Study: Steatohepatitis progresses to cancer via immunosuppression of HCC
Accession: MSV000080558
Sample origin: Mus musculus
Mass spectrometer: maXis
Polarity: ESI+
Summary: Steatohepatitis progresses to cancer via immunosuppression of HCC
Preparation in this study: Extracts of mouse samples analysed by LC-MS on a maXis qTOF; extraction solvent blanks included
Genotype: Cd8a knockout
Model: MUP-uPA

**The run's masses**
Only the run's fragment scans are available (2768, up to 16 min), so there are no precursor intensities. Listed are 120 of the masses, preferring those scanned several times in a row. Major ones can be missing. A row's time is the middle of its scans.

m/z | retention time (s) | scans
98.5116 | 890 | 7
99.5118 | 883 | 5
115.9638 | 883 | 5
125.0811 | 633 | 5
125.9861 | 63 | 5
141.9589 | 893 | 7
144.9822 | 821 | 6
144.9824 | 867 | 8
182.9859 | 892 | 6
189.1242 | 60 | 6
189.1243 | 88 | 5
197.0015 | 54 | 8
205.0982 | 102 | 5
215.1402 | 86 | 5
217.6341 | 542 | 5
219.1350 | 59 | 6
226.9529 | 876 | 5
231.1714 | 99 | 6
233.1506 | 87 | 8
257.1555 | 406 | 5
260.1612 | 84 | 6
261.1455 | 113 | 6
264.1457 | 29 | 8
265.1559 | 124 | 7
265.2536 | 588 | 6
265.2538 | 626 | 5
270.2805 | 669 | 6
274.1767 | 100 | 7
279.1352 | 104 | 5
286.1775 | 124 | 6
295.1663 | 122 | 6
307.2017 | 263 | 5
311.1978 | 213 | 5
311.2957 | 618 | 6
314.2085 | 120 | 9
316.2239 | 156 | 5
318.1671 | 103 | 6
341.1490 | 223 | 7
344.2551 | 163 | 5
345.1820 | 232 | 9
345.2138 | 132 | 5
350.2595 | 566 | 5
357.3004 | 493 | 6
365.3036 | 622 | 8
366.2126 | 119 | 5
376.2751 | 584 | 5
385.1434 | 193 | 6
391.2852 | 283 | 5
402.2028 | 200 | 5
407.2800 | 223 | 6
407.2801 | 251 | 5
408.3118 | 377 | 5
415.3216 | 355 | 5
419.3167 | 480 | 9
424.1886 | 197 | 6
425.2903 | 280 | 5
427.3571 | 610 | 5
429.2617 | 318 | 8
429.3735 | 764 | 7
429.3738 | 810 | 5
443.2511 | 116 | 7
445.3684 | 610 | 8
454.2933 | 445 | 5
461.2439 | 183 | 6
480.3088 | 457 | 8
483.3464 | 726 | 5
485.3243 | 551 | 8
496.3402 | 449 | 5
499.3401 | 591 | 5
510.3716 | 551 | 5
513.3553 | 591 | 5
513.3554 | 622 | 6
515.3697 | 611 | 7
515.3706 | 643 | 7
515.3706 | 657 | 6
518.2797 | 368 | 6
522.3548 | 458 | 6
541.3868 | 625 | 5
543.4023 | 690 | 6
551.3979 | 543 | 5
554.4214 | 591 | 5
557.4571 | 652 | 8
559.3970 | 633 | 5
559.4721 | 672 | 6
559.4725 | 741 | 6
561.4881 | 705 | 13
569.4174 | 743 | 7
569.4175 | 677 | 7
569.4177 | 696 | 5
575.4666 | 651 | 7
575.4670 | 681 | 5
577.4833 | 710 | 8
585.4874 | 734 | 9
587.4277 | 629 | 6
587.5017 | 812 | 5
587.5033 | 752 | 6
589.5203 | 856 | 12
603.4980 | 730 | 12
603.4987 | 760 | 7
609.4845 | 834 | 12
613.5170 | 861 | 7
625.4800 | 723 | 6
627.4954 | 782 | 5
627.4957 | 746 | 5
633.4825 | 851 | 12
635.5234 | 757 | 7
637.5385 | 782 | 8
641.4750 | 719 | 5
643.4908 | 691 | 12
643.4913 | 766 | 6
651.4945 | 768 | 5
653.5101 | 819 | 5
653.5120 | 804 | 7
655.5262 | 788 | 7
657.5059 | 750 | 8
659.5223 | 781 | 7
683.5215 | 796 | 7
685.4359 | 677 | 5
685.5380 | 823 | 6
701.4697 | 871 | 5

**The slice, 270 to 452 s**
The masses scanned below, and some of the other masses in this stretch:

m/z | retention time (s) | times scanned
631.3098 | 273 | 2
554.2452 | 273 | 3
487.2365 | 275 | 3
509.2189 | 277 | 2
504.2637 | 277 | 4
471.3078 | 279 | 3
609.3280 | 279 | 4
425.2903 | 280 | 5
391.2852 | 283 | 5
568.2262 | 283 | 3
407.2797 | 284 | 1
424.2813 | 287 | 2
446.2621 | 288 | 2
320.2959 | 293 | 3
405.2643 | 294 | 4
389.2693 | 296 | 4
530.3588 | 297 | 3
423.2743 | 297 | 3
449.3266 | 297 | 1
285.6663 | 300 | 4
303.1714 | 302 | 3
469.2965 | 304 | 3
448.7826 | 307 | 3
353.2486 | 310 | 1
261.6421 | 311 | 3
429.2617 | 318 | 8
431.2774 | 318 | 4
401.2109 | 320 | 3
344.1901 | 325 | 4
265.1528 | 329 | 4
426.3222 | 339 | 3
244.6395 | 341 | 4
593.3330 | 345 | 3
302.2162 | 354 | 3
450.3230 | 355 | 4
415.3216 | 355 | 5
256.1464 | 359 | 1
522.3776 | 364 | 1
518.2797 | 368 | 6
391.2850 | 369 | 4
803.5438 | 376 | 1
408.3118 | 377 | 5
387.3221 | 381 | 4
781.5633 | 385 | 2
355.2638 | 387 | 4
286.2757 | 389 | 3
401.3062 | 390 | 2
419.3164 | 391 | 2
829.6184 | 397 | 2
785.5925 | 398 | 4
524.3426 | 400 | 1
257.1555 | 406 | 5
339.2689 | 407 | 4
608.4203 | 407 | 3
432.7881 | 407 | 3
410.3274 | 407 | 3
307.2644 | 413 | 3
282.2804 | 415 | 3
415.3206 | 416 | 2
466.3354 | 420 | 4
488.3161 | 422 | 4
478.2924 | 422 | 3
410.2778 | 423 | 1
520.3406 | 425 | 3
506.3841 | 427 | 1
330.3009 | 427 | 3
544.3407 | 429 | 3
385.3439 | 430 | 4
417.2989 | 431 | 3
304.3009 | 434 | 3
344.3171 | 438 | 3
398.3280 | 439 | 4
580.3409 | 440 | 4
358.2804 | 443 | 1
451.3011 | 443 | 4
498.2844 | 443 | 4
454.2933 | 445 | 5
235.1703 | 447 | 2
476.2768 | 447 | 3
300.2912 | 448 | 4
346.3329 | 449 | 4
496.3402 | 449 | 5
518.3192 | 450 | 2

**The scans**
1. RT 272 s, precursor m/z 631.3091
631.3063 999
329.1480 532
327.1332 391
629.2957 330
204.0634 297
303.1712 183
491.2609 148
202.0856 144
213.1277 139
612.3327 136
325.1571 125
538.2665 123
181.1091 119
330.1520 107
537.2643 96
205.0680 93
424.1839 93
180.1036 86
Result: Ion C33H44N4NaO7+, likely [M+Na]+ of C33H44N4O7; structure open. Class: Tetrapyrroles and derivatives. Another ion of the same compound would help confirm this.
Annotated peaks:
  631.3063: C33H44N4NaO7+ (precursor)
  538.2665: C31H37N3NaO4+ (loss of C2H7NO3)
  424.1839: C21H27N3NaO5+
  213.1277: C15H17O+
  180.1036: C10H14NO2+

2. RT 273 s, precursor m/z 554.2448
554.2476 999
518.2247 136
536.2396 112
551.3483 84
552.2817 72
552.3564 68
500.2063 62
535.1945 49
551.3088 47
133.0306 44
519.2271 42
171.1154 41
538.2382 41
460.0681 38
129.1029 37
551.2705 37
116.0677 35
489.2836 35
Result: Losses from the precursor: 2 H2O to 518.2247.

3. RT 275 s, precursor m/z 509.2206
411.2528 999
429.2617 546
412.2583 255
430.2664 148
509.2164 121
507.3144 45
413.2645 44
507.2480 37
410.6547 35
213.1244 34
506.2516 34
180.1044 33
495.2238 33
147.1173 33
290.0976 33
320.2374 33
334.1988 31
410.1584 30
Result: Ion C24H38NaO8S+, likely [M+Na]+ of C24H38O8S; structure open. Class: Steroids and steroid derivatives.
Annotated peaks:
  509.2164: C24H38NaO8S+ (precursor)
  429.2617: C24H38NaO5+ (loss of SO3)
  411.2528: C24H36NaO4+ (loss of H2O4S)
Structure candidates for C24H38O8S [M+Na]+, most likely first:
  CC(CCC(=O)O)C1CCC2C3C(O)CC4CC(OS(=O)(=O)O)CCC4(C)C3CC(=O)C12C (in silico) 0.13
  CC(CCC(=O)O)C1CCC2C3C(OS(=O)(=O)O)CC4CC(=O)CCC4(C)C3CC(O)C12C 0.13
  CC(CCC(=O)O)C1CCC2C3C(=O)CC4CC(O)CCC4(C)C3CC(OS(=O)(=O)O)C12C (in silico) 0.03
  not listed 0.71

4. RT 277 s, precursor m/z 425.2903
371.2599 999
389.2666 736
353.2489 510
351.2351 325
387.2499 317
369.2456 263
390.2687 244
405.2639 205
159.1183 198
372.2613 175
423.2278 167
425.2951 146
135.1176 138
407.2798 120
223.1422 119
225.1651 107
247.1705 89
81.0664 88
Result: Ion C24H41O6+, likely [M+H]+ of C24H40O6; structure open. Class: Steroids and steroid derivatives.
Annotated peaks:
  425.2951: C24H41O6+ (precursor)
  407.2798: C24H39O5+ (loss of H2O)
  389.2666: C24H37O4+ (loss of 2 H2O)
  371.2599: C24H35O3+ (loss of 3 H2O)
  353.2489: C24H33O2+
  247.1705: C16H23O2+
  225.1651: C17H21+
  159.1183: C12H15+
  135.1176: C10H15+
Structure candidates for C24H40O6 [M+H]+, most likely first:
  CC(CCC(=O)O)C1CCC2C3C(O)C(O)C4CC(O)CCC4(C)C3CC(O)C12C 0.15
  CC(CCC(=O)O)C1CCC2C3C(O)C(O)C4CC(O)C(O)CC4(C)C3CCC12C 0.05
  CC(CCC(=O)O)C1CCC2C3C(O)CC4CCC(O)C(O)C4(C)C3CC(O)C12C 0.04
  2b-Hydroxycholate, CC(CCC(=O)O)C1CCC2C3C(O)CC4CC(O)C(O)CC4(C)C3CC(O)C12C 0.03
  not listed 0.73

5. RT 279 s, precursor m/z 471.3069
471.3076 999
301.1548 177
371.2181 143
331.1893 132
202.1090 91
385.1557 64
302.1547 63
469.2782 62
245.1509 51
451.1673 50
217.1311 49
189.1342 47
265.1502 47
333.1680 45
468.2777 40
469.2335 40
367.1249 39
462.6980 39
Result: Tentative composition C29H43O5+. A better scan would help confirm this.

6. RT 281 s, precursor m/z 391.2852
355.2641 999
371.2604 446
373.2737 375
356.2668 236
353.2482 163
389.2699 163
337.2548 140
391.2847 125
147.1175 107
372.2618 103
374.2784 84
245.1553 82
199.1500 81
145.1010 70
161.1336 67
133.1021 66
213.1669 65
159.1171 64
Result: Composition C24H39O4+; not identified further. Class: Steroids and steroid derivatives.
Annotated peaks:
  391.2847: C24H39O4+ (precursor)
  373.2737: C24H37O3+ (loss of H2O)
  355.2641: C24H35O2+ (loss of 2 H2O)
  337.2548: C24H33O+ (loss of 3 H2O)
  245.1553: C16H21O2+
  199.1500: C15H19+
  161.1336: C12H17+
  159.1171: C12H15+
  147.1175: C11H15+
  145.1010: C11H13+
  133.1021: C10H13+

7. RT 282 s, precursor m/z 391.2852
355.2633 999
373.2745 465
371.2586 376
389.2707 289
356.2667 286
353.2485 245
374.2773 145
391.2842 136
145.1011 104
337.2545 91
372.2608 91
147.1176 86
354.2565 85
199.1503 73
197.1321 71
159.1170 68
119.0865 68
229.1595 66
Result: Composition C24H39O4+; not identified further. Class: Steroids and steroid derivatives.
Annotated peaks:
  391.2842: C24H39O4+ (precursor)
  373.2745: C24H37O3+ (loss of H2O)
  355.2633: C24H35O2+ (loss of 2 H2O)
  337.2545: C24H33O+ (loss of 3 H2O)
  229.1595: C16H21O+
  199.1503: C15H19+
  197.1321: C15H17+
  159.1170: C12H15+
  147.1176: C11H15+
  145.1011: C11H13+
  119.0865: C9H11+

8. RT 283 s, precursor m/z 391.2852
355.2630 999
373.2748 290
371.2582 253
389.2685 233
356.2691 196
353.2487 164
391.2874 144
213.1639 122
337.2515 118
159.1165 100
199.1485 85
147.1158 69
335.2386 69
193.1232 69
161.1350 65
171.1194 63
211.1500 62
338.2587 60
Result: Composition C24H39O4+; not identified further. Class: Steroids and steroid derivatives.
Annotated peaks:
  391.2874: C24H39O4+ (precursor)
  373.2748: C24H37O3+ (loss of H2O)
  355.2630: C24H35O2+ (loss of 2 H2O)
  337.2515: C24H33O+ (loss of 3 H2O)
  213.1639: C16H21+
  211.1500: C16H19+
  199.1485: C15H19+
  193.1232: C12H17O2+
  159.1165: C12H15+
  147.1158: C11H15+

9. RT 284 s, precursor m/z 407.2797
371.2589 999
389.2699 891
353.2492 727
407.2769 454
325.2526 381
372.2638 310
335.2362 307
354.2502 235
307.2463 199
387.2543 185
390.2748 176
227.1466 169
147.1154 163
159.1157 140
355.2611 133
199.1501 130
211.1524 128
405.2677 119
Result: Comes out with scan 4, and together they fit one molecule, C24H40O6, as [M+H]+ there and [M+H-H2O]+ here. Going by this scan only: Tentative: 3-alpha-7-beta-12-keto (C24H38O5, [M+H]+), O=C(O)CCC(C)C1CCC2C3C(O)CC4CC(O)CCC4(C)C3CC(=O)C12C, or a close isomer. Class: Lipids and lipid-like molecules > Steroids and steroid derivatives.
Annotated peaks:
  407.2769: C24H39O5+ (precursor)
  389.2699: C24H37O4+ (loss of H2O)
  371.2589: C24H35O3+ (loss of 2 H2O)
  353.2492: C24H33O2+ (loss of 3 H2O)
  335.2362: C24H31O+
  325.2526: C23H33O+
  307.2463: C16H35O5+
  199.1501: C15H19+

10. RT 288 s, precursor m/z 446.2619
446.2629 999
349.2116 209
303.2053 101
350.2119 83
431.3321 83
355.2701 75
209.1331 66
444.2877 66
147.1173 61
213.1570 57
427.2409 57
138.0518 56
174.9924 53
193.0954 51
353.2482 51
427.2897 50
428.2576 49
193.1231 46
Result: Ion C22H37N3NaO5+, likely [M+Na]+ of C22H37N3O5; structure open. Another ion of the same compound would help confirm this.
Annotated peaks:
  446.2629: C22H37N3NaO5+ (precursor)
  355.2701: C21H36N2NaO+ (loss of CHNO4)
  213.1570: C9H22N2NaO2+
  209.1331: C16H17+
  193.1231: C12H17O2+
  193.0954: C8H14N2NaO2+
  147.1173: C11H15+

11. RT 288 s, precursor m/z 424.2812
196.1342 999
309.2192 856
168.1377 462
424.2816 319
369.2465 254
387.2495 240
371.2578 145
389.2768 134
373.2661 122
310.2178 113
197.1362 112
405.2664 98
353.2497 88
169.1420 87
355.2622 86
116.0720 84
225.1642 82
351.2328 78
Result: Comes out with scan 10, and the two masses fit one molecule, C22H37N3O5, as [M+Na]+ there and [M+H]+ here. The ion is then C22H38N3O5+.
Annotated peaks:
  424.2816: C22H38N3O5+ (precursor)
  310.2178: C21H28NO+
  309.2192: C17H29N2O3+
  225.1642: C17H21+
  196.1342: C11H18NO2+
  168.1377: C10H18NO+
  116.0720: C5H10NO2+

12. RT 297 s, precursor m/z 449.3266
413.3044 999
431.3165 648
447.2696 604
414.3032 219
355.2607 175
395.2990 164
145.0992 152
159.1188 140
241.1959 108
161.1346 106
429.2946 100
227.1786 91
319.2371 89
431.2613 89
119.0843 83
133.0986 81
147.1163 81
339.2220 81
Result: Composition C27H45O5+; not identified further. Class: Steroids and steroid derivatives.
Annotated peaks:
  431.3165: C27H43O4+ (loss of H2O)
  413.3044: C27H41O3+ (loss of 2 H2O)
  395.2990: C27H39O2+ (loss of 3 H2O)
  241.1959: C18H25+
  227.1786: C17H23+
  147.1163: C11H15+

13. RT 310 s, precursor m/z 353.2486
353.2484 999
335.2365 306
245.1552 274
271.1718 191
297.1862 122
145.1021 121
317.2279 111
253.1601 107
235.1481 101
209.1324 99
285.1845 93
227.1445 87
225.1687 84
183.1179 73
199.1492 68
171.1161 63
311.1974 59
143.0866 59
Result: Composition C24H33O2+; not identified further. Class: Steroids and steroid derivatives. May be an in-source fragment.
Annotated peaks:
  353.2484: C24H33O2+ (precursor)
  335.2365: C24H31O+ (loss of H2O)
  317.2279: C24H29+ (loss of 2 H2O)
  297.1862: C20H25O2+ (loss of C4H8)
  285.1845: C19H25O2+ (loss of C5H8)
  271.1718: C18H23O2+ (loss of C6H10)
  253.1601: C18H21O+
  245.1552: C16H21O2+
  235.1481: C18H19+
  227.1445: C16H19O+
  209.1324: C16H17+
  199.1492: C15H19+
  183.1179: C14H15+
  171.1161: C13H15+
  145.1021: C11H13+
  143.0866: C11H11+

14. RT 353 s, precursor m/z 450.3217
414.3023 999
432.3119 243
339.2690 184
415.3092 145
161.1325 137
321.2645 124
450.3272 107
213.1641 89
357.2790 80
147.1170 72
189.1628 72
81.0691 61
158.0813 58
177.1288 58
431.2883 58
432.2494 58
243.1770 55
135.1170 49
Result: Formula C26H43NO5, ion [M+H]+. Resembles Glycoursodeoxycholic acid (CC(CCC(=O)NCC(=O)O)C1CCC2C3C(O)CC4CC(O)CCC4(C)C3CCC12C) but not peak for peak; possibly an isomer. Ambiguous: glycodeoxycholic acid (CC(CCC(=O)NCC(=O)O)C1CCC2C3CCC4CC(O)CCC4(C)C3CC(O)C12C) fits too. Compound class: Lipids and lipid-like molecules > Steroids and steroid derivatives.
Annotated peaks:
  450.3272: C26H44NO5+ (precursor)
  432.3119: C26H42NO4+ (loss of H2O)
  414.3023: C26H40NO3+ (loss of 2 H2O)
  339.2690: C24H35O+
  213.1641: C16H21+
  189.1628: C14H21+
  177.1288: C12H17O+
  161.1325: C12H17+
  158.0813: C7H12NO3+
  147.1170: C11H15+
  135.1170: C10H15+

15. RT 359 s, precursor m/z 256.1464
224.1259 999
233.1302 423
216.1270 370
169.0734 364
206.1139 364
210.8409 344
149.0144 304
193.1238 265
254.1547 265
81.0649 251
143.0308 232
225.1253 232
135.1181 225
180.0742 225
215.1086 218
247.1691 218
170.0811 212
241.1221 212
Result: Fragments with one fitting formula: 135.1181 C10H15+.

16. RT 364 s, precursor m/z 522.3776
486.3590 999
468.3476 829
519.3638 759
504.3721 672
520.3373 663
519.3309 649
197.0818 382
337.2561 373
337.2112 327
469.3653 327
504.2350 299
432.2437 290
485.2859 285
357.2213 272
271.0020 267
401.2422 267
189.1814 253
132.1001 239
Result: Tentative composition C30H52NO6+. Some main peaks are unassigned, so the spectrum may be mixed.

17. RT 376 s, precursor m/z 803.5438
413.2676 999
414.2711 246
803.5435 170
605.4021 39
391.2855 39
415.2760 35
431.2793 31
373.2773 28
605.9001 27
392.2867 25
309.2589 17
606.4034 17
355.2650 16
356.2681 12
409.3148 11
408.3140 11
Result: Composition C48H76NaO8+; not identified further. Class: Steroids and steroid derivatives.

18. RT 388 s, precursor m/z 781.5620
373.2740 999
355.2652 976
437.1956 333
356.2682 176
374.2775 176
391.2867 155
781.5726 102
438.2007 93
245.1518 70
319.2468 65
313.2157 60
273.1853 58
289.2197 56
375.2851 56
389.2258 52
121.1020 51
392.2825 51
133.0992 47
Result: Composition C48H77O8+; not identified further. Class: Steroids and steroid derivatives.
Annotated peaks:
  781.5726: C48H77O8+ (precursor)
  391.2867: C24H39O4+
  389.2258: C30H29+
  373.2740: C24H37O3+
  355.2652: C24H35O2+
  319.2468: C17H35O5+
  313.2157: C21H29O2+
  273.1853: C18H25O2+
  121.1020: C9H13+

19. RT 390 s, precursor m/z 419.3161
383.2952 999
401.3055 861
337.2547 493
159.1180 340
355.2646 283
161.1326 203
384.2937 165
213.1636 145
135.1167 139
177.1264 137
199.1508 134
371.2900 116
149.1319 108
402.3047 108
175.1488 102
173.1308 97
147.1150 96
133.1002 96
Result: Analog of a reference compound (COC(=O)CCC(C)C1CCC2C3CC(=O)C4CC(O)CCC4(C)C3CCC12C); mass difference +14.0157, +CH2. Ion C26H43O4+, neutral C26H42O4. The link is tentative.
Annotated peaks:
  401.3055: C26H41O3+ (loss of H2O)
  383.2952: C26H39O2+ (loss of 2 H2O)
  355.2646: C24H35O2+
  337.2547: C24H33O+
  213.1636: C16H21+
  177.1264: C12H17O+
  175.1488: C13H19+
  161.1326: C12H17+
  159.1180: C12H15+
  149.1319: C11H17+
  135.1167: C10H15+
  133.1002: C10H13+

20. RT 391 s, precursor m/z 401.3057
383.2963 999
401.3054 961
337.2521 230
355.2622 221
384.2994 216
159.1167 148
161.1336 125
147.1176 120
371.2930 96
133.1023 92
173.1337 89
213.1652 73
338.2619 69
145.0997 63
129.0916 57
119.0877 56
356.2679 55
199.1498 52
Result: Composition C26H41O3+; not identified further. Class: Steroids and steroid derivatives.
Annotated peaks:
  401.3054: C26H41O3+ (precursor)
  383.2963: C26H39O2+ (loss of H2O)
  371.2930: C25H39O2+ (loss of CH2O)
  355.2622: C24H35O2+ (loss of C2H6O)
  337.2521: C24H33O+
  213.1652: C16H21+
  199.1498: C15H19+
  173.1337: C13H17+
  161.1336: C12H17+
  159.1167: C12H15+
  147.1176: C11H15+
  133.1023: C10H13+
  129.0916: C7H13O2+

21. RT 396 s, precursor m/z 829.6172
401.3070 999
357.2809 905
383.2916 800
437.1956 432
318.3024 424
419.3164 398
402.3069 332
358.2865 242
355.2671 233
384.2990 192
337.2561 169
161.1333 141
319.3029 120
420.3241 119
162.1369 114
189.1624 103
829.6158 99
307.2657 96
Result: Fragments with one fitting formula: 161.1333 C12H17+.

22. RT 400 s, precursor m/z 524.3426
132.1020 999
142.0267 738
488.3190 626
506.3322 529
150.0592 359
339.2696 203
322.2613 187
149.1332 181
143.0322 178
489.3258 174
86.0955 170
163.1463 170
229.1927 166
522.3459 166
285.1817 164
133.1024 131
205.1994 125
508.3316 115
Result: Tentative composition C29H50NO5S+. Class: Steroids and steroid derivatives.
Annotated peaks:
  506.3322: C29H48NO4S+ (loss of H2O)
  488.3190: C29H46NO3S+ (loss of 2 H2O)
  322.2613: C16H36NO5+
  150.0592: C5H12NO2S+
  149.1332: C11H17+
  132.1020: C6H14NO2+
  86.0955: C5H12N+

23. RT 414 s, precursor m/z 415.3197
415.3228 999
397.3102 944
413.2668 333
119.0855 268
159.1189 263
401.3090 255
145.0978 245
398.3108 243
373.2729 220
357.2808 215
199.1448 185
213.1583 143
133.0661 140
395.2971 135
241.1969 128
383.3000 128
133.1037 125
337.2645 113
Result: Tentative composition C27H43O3+.
Annotated peaks:
  415.3228: C27H43O3+ (precursor)
  401.3090: C26H41O3+ (loss of CH2)
  397.3102: C27H41O2+ (loss of H2O)
  373.2729: C24H37O3+ (loss of C3H6)
  357.2808: C24H37O2+ (loss of C3H6O)
  241.1969: C18H25+
  133.0661: C9H9O+
  119.0855: C9H11+

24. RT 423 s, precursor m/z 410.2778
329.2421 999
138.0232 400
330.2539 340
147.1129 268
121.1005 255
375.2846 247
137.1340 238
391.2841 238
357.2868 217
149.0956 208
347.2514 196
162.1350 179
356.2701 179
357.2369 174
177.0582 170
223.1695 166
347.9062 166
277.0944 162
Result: Fragments with one fitting formula: 137.1340 C10H17+.

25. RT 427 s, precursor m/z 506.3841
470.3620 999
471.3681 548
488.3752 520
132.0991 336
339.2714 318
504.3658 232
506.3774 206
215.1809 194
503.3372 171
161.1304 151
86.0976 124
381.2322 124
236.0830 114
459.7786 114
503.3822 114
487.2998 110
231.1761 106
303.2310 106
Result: Ion C30H52NO5+, likely [M+H]+ of C30H51NO5; structure open. Class: Steroids and steroid derivatives.
Annotated peaks:
  488.3752: C30H50NO4+ (loss of H2O)
  470.3620: C30H48NO3+ (loss of 2 H2O)
  303.2310: C20H31O2+
  231.1761: C16H23O+
  215.1809: C16H23+
  86.0976: C5H12N+
Structure candidates for C30H51NO5 [M+H]+, most likely first:
  leucinodeoxycholic acid, CC(C)CC(NC(=O)CCC(C)C1CCC2C3CCC4CC(O)CCC4(C)C3CC(O)C12C)C(=O)O 0.10
  CC(C)C(CC(=O)O)NC(=O)CCC(C)C1CCC2C3C(O)CC4CC(O)CCC4(C)C3CCC12C 0.05
  CC(CCC(=O)NCCCCCC(=O)O)C1CCC2C3C(O)CC4CC(O)CCC4(C)C3CCC12C 0.04
  COC(=O)C(NC(=O)CCC(C)C1CCC2C3C(O)CC4CC(O)CCC4(C)C3CCC12C)C(C)C 0.04
  CC(C)CC(NC(=O)CCC(C)C1CCC2C3CC(O)C4CC(O)CCC4(C)C3CCC12C)C(=O)O (in silico) 0.04
  not listed 0.73

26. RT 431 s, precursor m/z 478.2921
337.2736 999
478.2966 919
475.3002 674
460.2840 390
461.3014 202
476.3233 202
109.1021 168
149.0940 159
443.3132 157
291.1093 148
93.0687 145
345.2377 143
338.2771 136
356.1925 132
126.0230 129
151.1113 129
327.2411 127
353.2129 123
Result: [M+H]+ of LPE 18:2, C23H44NO7P (rule-based lipid annotation).
Annotated peaks:
  478.2966: C23H45NO7P+ (precursor)
  460.2840: C23H43NO6P+ (loss of H2O)
  337.2736: C21H37O3+
  151.1113: C10H15O+
  109.1021: C8H13+

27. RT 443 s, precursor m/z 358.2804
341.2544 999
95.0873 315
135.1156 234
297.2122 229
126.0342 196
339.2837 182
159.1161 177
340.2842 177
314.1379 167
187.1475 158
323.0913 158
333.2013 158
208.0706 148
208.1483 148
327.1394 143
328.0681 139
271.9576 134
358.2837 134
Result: Tentative composition C20H40NO2S+. A better scan would help confirm this.

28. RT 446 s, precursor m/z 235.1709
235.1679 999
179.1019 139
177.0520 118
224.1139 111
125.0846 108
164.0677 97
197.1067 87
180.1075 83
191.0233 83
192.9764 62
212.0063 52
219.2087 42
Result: Composition C15H23O2+; not identified further. A better scan would help confirm this.

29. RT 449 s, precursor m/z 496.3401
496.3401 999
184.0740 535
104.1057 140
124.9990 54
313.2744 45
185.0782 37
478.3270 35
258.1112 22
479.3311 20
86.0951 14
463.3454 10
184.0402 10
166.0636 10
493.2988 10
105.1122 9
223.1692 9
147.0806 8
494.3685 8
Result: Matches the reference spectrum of LPC 16:0: C24H50NO7P, ion [M+H]+. Branching and the place of the chain on the backbone are not determined. Belongs to lysophosphatidylcholine.
Annotated peaks:
  496.3401: C24H51NO7P+ (precursor)
  478.3270: C24H49NO6P+ (loss of H2O)
  313.2744: C19H37O3+
  184.0740: C5H15NO4P+
  166.0636: C5H13NO3P+
  124.9990: C2H6O4P+

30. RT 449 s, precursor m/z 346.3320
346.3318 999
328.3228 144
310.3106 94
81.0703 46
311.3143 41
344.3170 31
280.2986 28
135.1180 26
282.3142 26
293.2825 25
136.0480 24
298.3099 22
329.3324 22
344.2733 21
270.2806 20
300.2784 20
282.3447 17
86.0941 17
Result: Composition C20H44NO3+; not identified further.
Annotated peaks:
  346.3318: C20H44NO3+ (precursor)
  328.3228: C20H42NO2+ (loss of H2O)
  310.3106: C20H40NO+ (loss of 2 H2O)
  298.3099: C19H40NO+ (loss of CH4O2)
  293.2825: C20H37O+ (loss of 2 H2O + NH3)
  282.3142: C19H40N+ (loss of CH2O2 + H2O)
  280.2986: C19H38N+
  270.2806: C17H36NO+ (loss of C3H8O2)
  135.1180: C10H15+
  81.0703: C6H9+

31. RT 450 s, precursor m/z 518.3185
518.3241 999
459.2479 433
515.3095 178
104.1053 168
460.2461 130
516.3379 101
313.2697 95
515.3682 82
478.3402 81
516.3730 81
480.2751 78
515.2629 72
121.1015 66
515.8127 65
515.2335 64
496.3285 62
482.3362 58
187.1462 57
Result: Appears at about the same time as scan 29, and the two masses fit one molecule, C24H50NO7P, as [M+H]+ there and [M+Na]+ here. So this ion is probably C24H50NNaO7P+.

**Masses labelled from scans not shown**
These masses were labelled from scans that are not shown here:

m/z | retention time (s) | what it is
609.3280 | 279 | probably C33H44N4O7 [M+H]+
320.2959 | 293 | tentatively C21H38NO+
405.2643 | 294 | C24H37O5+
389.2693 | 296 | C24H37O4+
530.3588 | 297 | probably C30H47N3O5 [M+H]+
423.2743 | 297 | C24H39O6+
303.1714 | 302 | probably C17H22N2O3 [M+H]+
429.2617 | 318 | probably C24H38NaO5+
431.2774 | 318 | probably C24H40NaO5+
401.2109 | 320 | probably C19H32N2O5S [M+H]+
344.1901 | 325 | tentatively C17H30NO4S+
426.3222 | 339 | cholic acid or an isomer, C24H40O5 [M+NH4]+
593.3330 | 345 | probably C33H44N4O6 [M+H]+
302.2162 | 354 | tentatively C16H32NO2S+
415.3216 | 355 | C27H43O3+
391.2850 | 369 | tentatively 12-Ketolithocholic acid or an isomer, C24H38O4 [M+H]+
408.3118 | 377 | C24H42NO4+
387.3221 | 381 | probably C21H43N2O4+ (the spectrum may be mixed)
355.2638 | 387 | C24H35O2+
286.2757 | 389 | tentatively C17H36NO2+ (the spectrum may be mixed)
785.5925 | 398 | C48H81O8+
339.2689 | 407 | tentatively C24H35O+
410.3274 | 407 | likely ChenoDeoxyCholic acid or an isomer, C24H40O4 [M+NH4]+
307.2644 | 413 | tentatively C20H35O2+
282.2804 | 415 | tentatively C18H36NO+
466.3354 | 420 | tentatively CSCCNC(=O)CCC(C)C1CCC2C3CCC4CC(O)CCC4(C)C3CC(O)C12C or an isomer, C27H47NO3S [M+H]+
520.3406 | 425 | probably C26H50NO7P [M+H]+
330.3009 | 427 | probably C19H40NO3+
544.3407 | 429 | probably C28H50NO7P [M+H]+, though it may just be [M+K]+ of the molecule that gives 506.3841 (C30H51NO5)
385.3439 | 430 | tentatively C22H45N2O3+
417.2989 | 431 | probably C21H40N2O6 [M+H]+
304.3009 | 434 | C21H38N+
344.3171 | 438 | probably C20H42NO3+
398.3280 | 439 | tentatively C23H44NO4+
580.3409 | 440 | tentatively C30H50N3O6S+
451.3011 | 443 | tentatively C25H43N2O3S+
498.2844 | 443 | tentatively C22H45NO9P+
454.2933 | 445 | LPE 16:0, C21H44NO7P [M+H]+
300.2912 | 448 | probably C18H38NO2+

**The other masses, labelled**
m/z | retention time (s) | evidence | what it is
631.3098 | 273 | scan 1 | probably C33H44N4O7 [M+Na]+
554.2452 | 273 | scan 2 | unknown
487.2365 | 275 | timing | probably [M+H]+ of the molecule that gives 509.2189 (C24H38O8S)
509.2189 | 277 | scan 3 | probably C24H38O8S [M+Na]+
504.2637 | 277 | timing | probably [M+NH4]+ of the molecule that gives 509.2189 (C24H38O8S)
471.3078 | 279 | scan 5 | tentatively C29H43O5+
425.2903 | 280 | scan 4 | probably C24H40O6 [M+H]+
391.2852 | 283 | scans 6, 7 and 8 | C24H39O4+
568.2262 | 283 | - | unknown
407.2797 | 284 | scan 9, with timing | tentatively 3-alpha-7-beta-12-keto or an isomer, C24H38O5 [M+H]+, though it may just be [M+H-H2O]+ of the molecule that gives 425.2903 (C24H40O6)
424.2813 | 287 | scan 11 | probably C22H37N3O5 [M+H]+
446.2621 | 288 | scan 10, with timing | probably [M+Na]+ of the molecule that gives 424.2813 (C22H37N3O5)
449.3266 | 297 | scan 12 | C27H45O5+
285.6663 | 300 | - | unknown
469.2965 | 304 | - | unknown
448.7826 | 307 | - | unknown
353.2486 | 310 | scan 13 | C24H33O2+
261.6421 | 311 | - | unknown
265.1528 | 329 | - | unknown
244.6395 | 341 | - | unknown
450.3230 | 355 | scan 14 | tentatively Glycoursodeoxycholic acid or an isomer, C26H43NO5 [M+H]+
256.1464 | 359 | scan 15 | unknown
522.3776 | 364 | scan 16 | tentatively C30H52NO6+ (the spectrum may be mixed)
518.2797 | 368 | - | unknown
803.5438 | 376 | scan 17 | C48H76NaO8+
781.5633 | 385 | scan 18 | C48H77O8+
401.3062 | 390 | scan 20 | C26H41O3+
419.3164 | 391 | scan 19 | C26H43O4+
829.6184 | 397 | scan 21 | unknown
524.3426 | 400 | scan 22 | tentatively C29H50NO5S+
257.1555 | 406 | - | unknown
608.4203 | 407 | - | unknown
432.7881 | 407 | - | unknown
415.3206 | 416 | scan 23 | tentatively C27H43O3+
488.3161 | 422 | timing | probably [M+Na]+ of the molecule that gives 466.3354 (C27H47NO3S)
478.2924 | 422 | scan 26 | LPE 18:2, C23H44NO7P [M+H]+
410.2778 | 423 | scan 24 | unknown
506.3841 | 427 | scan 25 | probably C30H51NO5 [M+H]+
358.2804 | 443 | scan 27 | tentatively C20H40NO2S+
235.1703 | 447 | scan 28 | probably C15H23O2+
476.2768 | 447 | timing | probably [M+Na]+ of the molecule that gives 454.2933 (LPE 16:0)
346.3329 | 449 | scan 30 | C20H44NO3+
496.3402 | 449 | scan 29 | putatively LPC 16:0, C24H50NO7P [M+H]+
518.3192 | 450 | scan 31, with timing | probably [M+Na]+ of the molecule that gives 496.3402 (putatively LPC 16:0)

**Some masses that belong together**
- At 277 s, 3 masses probably come from one molecule, C24H38O8S: 509.2189 [M+Na]+, 487.2365 [M+H]+ and 504.2637 [M+NH4]+.
- At 287 s, 2 masses probably come from one molecule, C22H37N3O5: 424.2813 [M+H]+ and 446.2621 [M+Na]+.
- At 420 s, 2 masses probably come from one molecule, tentatively CSCCNC(=O)CCC(C)C1CCC2C3CCC4CC(O)CCC4(C)C3CC(O)C12C or an isomer (C27H47NO3S): 466.3354 [M+H]+ and 488.3161 [M+Na]+.
- At 445 s, 2 masses probably come from one molecule, LPE 16:0 (C21H44NO7P): 454.2933 [M+H]+ and 476.2768 [M+Na]+.
- At 449 s, 2 masses probably come from one molecule, putatively LPC 16:0 (C24H50NO7P): 496.3402 [M+H]+ and 518.3192 [M+Na]+.